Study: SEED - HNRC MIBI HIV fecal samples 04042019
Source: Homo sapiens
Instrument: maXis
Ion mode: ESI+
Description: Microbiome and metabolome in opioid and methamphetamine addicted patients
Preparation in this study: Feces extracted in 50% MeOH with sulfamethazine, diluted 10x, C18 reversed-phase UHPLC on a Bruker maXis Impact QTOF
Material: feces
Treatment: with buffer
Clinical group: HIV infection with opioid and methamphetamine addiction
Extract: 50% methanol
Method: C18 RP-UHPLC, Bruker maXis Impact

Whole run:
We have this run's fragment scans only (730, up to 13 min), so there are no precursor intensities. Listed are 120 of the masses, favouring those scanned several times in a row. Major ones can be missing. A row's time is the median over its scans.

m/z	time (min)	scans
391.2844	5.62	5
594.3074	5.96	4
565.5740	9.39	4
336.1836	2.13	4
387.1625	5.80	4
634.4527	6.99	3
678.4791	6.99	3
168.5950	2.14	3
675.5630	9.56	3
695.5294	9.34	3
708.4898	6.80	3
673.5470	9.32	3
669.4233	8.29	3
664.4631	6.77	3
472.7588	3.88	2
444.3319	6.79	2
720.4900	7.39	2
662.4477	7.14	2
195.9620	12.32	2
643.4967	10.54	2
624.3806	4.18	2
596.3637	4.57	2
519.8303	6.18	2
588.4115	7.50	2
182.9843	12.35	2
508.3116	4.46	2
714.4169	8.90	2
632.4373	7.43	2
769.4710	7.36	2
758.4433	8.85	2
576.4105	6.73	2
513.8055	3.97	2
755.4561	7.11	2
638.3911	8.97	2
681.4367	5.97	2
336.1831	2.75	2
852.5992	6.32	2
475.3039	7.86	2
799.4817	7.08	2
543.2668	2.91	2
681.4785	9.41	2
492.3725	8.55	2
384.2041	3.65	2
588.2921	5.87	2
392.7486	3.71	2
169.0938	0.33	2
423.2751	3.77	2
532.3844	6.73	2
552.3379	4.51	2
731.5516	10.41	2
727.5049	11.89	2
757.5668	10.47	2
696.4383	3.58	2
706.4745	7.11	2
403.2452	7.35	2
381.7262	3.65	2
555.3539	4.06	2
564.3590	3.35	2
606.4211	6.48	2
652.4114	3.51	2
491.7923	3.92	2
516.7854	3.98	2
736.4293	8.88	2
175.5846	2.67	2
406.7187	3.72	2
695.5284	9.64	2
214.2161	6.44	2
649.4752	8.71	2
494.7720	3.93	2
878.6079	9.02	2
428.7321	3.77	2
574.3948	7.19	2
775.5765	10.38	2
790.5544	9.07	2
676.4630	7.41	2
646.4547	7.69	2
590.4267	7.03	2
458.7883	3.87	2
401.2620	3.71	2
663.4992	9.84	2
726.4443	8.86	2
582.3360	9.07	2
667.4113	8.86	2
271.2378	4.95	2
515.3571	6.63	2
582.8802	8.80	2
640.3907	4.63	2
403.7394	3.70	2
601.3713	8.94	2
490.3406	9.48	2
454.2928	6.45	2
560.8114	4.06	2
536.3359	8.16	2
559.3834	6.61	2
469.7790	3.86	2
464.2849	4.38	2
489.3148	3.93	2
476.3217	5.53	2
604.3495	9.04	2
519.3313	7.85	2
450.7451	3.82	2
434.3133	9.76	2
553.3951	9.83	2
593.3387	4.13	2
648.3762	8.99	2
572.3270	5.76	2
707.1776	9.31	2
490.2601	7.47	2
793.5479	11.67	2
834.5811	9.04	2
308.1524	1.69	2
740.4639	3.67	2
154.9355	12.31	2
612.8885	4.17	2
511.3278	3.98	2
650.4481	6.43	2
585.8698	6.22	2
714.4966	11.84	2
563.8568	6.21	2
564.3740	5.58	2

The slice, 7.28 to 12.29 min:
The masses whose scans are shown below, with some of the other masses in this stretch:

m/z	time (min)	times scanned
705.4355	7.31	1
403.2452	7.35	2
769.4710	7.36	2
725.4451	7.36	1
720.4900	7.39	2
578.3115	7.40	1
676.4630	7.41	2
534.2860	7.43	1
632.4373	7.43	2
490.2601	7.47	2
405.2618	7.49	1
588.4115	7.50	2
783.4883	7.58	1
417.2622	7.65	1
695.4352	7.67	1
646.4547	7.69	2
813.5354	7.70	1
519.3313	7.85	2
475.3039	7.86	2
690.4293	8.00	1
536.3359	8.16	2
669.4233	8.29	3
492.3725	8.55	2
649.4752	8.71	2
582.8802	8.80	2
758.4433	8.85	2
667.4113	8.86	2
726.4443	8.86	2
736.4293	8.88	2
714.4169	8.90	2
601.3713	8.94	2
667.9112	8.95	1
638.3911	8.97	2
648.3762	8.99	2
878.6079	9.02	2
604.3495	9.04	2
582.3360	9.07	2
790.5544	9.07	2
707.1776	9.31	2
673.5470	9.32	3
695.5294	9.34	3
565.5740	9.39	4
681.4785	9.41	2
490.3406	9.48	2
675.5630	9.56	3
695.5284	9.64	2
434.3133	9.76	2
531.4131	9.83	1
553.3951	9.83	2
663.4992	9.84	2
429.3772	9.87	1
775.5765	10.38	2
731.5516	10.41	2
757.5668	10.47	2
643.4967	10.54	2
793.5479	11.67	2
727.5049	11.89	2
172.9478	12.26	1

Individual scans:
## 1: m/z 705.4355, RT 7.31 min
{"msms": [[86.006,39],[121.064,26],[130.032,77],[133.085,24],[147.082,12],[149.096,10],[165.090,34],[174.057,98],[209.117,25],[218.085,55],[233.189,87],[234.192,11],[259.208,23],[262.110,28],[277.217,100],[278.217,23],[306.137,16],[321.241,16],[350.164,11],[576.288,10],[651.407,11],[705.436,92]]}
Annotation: Fragments with one fitting formula: 149.096 C10H13O+, 121.064 C8H9O+.

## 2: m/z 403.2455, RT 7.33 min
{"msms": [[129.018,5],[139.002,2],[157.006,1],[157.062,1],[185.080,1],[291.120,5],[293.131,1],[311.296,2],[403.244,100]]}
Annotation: Tentative composition C22H36NaO5+. This scan alone may not settle the call.
Ranked candidates for C22H36O5 [M+Na]+:
  C=C1CCC(C(C)C)C2C1C1CC(C)(O)C(OC(C)=O)CCC(C)(O)C2O1 (8%)
  CC(=O)OC1(C)CCC(C(C)C)C2C3OC(CC4(C)OC3(C)CCC4O)C21 (7%)
  CC(=O)OCC=C(CO)CCC1OC1(C)CCC=C(C)C(=O)CCC(C)C (in silico) (5%)
  other (80%)
Annotated peaks:
  129.018: C5H5O4+
  157.062: C9H10NaO+
  185.080: C9H13O4+
  291.120: C14H20NaO5+
  403.244: precursor

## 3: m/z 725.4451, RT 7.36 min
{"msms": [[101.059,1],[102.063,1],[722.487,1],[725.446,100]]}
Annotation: The ion is C37H66NaO12+. Another ion of the same compound would help confirm this.

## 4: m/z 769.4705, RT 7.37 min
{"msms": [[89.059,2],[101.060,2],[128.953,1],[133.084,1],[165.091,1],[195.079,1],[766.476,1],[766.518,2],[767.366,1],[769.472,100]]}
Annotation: The ion is C39H70NaO13+. Another ion of the same compound would help confirm this.

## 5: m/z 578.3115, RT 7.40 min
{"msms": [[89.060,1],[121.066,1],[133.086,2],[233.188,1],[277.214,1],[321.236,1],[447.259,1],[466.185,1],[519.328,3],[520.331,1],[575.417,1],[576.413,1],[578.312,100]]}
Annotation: Tentative composition C29H49NNaO7S+. Another ion of the same compound would help confirm this.
Annotated peaks:
  277.214: C16H30NaO2+
  447.259: C23H38NNaO6+•
  466.185: C21H33NNaO7S+
  519.328: C28H48NaO7+ (CHNS lost)
  578.312: precursor

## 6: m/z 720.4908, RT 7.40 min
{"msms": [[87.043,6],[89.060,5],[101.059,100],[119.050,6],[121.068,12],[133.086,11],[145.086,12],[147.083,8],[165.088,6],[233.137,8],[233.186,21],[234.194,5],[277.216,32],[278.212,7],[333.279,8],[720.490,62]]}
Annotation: Ion C37H70NO12+, likely [M+NH4]+ of C37H66O12; structure open.
Ranked candidates for C37H66O12 [M+NH4]+:
  CCCCCCCCc1ccc(OCCOCCOCCOCCOCCOCCOCCOCCOCCOCCOC(=O)CC)cc1 (in silico) (16%)
  CCC(=O)OCCOCCOCCOCCOCCOCCOCCOCCOCCOCCOc1ccc(C(C)(C)CC(C)(C)C)cc1 (in silico) (6%)
  CCCCCCCCc1ccc(OCCOCCOCCOCCOCCOCCOCCOCCOCCOCCC(=O)OCC)cc1 (5%)
  other (73%)
Annotated peaks:
  87.043: C4H7O2+
  89.060: C4H9O2+
  101.059: C5H9O2+
  145.086: C7H13O3+
  233.137: C11H21O5+
  277.216: C18H29O2+
  333.279: C22H37O2+
  720.490: precursor

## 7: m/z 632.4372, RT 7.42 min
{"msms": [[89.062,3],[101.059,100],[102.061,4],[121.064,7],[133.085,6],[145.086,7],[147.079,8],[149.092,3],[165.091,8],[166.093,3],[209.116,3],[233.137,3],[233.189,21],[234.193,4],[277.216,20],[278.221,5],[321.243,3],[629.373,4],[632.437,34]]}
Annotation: Ion C33H62NO10+, likely [M+NH4]+ of C33H58O10; structure open.
Ranked candidates for C33H58O10 [M+NH4]+:
  CCC(=O)OCCOCCOCCOCCOCCOCCOCCOCCOc1ccc(C(C)(C)CC(C)(C)C)cc1 (in silico) (8%)
  CCCCCCCCc1ccc(OCCOCCOCCOCCOCCOCCOCCOCCC(=O)OCC)cc1 (3%)
  other (89%)
Annotated peaks:
  101.059: C5H9O2+
  121.064: C8H9O+
  145.086: C7H13O3+
  147.079: C10H11O+
  165.091: C10H13O2+
  233.189: C16H25O+
  277.216: C18H29O2+
  632.437: precursor

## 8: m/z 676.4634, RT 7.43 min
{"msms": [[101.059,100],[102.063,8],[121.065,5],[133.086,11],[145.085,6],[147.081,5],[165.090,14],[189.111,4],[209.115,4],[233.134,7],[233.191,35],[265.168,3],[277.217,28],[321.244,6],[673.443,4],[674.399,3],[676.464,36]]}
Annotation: Ion C35H66NO11+, likely [M+NH4]+ of C35H62O11; structure open. Class: Benzene and substituted derivatives.
Ranked candidates for C35H62O11 [M+NH4]+:
  CCC(=O)OCCOCCOCCOCCOCCOCCOCCOCCOCCOc1ccc(C(C)(C)CC(C)(C)C)cc1 (in silico) (11%)
  other (89%)
Annotated peaks:
  101.059: C5H9O2+
  121.065: C8H9O+
  145.085: C7H13O3+
  147.081: C10H11O+
  165.090: C10H13O2+
  676.464: precursor

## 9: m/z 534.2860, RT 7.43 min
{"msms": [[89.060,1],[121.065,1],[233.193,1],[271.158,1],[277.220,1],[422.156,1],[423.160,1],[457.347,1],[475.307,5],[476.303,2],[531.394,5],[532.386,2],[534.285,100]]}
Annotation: Tentative composition C27H45NNaO6S+. This scan alone may not settle the call.

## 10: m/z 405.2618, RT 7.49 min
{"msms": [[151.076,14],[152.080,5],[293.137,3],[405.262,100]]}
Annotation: Tentative composition C22H38NaO5+. This scan alone may not settle the call.
Ranked candidates for C22H38O5 [M+Na]+:
  misoprostol, CCCCC(C)(O)CC=CC1C(O)CC(=O)C1CCCCCCC(=O)OC (17%)
  4-(12-hydroxyoctadec-9-enoxy)-4-oxobut-2-enoic acid, CCCCCCC(O)CC=CCCCCCCCCOC(=O)C=CC(=O)O (3%)
  other (80%)
Annotated peaks:
  151.076: C9H11O2+
  405.262: precursor

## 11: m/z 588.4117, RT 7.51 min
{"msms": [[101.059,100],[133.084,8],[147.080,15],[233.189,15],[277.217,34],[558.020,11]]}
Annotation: Ion C31H58NO9+, likely [M+NH4]+ of C31H54O9; structure open.
Ranked candidates for C31H54O9 [M+NH4]+:
  CCCCCCCCc1ccc(OCCOCCOCCOCCOCCOCCOCCOC(=O)CC)cc1 (in silico) (18%)
  CCCCCCCCc1ccc(OCCOCCOCCOCCOCCOCCOCCC(=O)OCC)cc1 (5%)
  CCC(=O)OCCOCCOCCOCCOCCOCCOCCOc1ccc(C(C)(C)CC(C)(C)C)cc1 (in silico) (3%)
  other (74%)
Annotated peaks:
  101.059: C5H9O2+
  147.080: C10H11O+
  233.189: C16H25O+

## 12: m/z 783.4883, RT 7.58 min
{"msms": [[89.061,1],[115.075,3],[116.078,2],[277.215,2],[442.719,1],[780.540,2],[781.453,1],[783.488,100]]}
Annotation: Tentative composition C40H72NaO13+. Another ion of the same compound would help confirm this.

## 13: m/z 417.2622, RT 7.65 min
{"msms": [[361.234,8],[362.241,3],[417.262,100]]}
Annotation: Tentative composition C23H38NaO5+. This scan alone may not settle the call.
Annotated peaks:
  361.234: C20H34NaO4+ (C3H4O lost)
  417.262: precursor

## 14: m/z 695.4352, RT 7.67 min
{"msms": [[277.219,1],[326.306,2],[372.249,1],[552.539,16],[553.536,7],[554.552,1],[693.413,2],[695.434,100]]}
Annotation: Tentative composition C36H64NaO11+. Another ion of the same compound would help confirm this.

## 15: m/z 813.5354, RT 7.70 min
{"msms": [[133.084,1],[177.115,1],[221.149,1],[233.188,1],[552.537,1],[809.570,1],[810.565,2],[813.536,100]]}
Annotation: Tentative composition C42H78NaO13+. Another ion of the same compound would help confirm this.

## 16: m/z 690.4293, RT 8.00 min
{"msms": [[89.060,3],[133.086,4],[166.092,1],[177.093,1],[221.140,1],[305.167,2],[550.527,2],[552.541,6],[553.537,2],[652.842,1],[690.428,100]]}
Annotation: Fragments with one fitting formula: 89.060 C4H9O2+.

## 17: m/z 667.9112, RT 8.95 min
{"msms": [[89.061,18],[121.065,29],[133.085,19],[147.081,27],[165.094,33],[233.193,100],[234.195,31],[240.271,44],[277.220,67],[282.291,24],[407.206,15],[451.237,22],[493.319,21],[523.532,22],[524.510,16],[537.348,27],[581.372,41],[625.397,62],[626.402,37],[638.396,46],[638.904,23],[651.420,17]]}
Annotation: Fragments with one fitting formula: 121.065 C8H9O+.

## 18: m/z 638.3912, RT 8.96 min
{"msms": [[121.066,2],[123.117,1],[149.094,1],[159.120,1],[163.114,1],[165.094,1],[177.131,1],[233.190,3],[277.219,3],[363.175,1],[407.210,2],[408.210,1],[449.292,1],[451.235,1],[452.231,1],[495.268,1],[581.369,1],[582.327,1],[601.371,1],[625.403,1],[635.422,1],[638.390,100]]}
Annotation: Precursor loses C4H8 to 582.327. Fragments with one fitting formula: 123.117 C9H15+.

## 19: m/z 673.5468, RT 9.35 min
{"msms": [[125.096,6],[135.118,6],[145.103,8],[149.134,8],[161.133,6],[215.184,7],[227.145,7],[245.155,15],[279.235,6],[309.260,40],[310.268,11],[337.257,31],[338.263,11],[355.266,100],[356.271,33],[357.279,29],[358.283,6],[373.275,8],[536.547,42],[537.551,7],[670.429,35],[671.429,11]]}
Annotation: Fragments with one fitting formula: 161.133 C12H17+, 125.096 C8H13O+.

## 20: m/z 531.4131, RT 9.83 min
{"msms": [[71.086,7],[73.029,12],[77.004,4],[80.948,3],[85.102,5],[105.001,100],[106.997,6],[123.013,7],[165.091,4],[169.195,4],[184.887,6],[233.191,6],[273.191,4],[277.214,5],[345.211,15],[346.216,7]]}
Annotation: Fragments with one fitting formula: 73.029 C3H5O2+, 71.086 C5H11+.

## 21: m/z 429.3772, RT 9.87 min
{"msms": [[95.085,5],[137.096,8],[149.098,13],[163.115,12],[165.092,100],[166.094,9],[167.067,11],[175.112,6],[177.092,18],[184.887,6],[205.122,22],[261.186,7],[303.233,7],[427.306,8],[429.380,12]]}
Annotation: Fragments with one fitting formula: 137.096 C9H13O+, 95.085 C7H11+.

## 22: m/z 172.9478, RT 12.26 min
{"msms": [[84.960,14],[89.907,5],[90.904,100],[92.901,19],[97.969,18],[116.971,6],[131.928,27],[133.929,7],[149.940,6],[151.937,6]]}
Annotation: Reads as inorganic or metal-containing ion.

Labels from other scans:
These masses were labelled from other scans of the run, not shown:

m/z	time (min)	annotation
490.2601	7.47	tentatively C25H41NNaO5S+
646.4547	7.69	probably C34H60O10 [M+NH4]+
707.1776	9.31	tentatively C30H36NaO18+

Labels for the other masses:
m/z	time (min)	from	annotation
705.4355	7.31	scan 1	unknown
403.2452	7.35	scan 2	tentatively C22H36NaO5+
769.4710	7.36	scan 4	probably C39H70NaO13+
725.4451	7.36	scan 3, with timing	probably [M+Na]+ of the molecule that gives 720.4900 (C37H66O12)
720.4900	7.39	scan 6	probably C37H66O12 [M+NH4]+
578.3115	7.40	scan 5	tentatively C29H49NNaO7S+
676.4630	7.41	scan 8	probably C35H62O11 [M+NH4]+
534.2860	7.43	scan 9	tentatively C27H45NNaO6S+
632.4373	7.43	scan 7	probably C33H58O10 [M+NH4]+
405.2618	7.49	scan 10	tentatively C22H38NaO5+
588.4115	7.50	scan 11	probably C31H54O9 [M+NH4]+
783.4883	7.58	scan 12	tentatively C40H72NaO13+
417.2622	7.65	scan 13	tentatively C23H38NaO5+
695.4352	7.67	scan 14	tentatively C36H64NaO11+
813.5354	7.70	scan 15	tentatively C42H78NaO13+
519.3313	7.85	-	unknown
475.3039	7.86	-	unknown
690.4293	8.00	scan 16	unknown
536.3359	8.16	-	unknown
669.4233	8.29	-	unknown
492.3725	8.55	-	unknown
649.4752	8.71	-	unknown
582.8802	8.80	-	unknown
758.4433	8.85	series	likely an ethoxylated polymer, one of a series 44.026 Da apart in neutral mass
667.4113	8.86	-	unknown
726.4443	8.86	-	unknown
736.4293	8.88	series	likely an ethoxylated polymer, one of a series 44.026 Da apart in neutral mass
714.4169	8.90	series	likely an ethoxylated polymer, one of a series 44.026 Da apart in neutral mass
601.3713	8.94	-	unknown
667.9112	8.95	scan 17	unknown
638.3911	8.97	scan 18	unknown
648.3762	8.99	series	likely an ethoxylated polymer, one of a series 44.026 Da apart in neutral mass
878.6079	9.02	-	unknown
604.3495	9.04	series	likely an ethoxylated polymer, one of a series 44.026 Da apart in neutral mass
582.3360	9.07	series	likely an ethoxylated polymer, one of a series 44.026 Da apart in neutral mass
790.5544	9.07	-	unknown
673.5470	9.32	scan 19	unknown
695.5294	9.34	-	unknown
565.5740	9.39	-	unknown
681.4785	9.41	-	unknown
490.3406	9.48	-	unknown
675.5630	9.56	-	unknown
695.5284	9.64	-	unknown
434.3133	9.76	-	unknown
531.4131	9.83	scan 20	unknown
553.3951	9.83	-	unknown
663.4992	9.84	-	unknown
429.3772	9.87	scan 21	unknown
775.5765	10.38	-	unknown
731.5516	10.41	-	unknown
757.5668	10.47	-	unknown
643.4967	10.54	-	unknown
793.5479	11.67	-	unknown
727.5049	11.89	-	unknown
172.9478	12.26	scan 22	probably an inorganic or metal-containing ion

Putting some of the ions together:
- At 7.39 min, 2 masses probably come from one molecule, C37H66O12: 720.4900 [M+NH4]+ and 725.4451 [M+Na]+.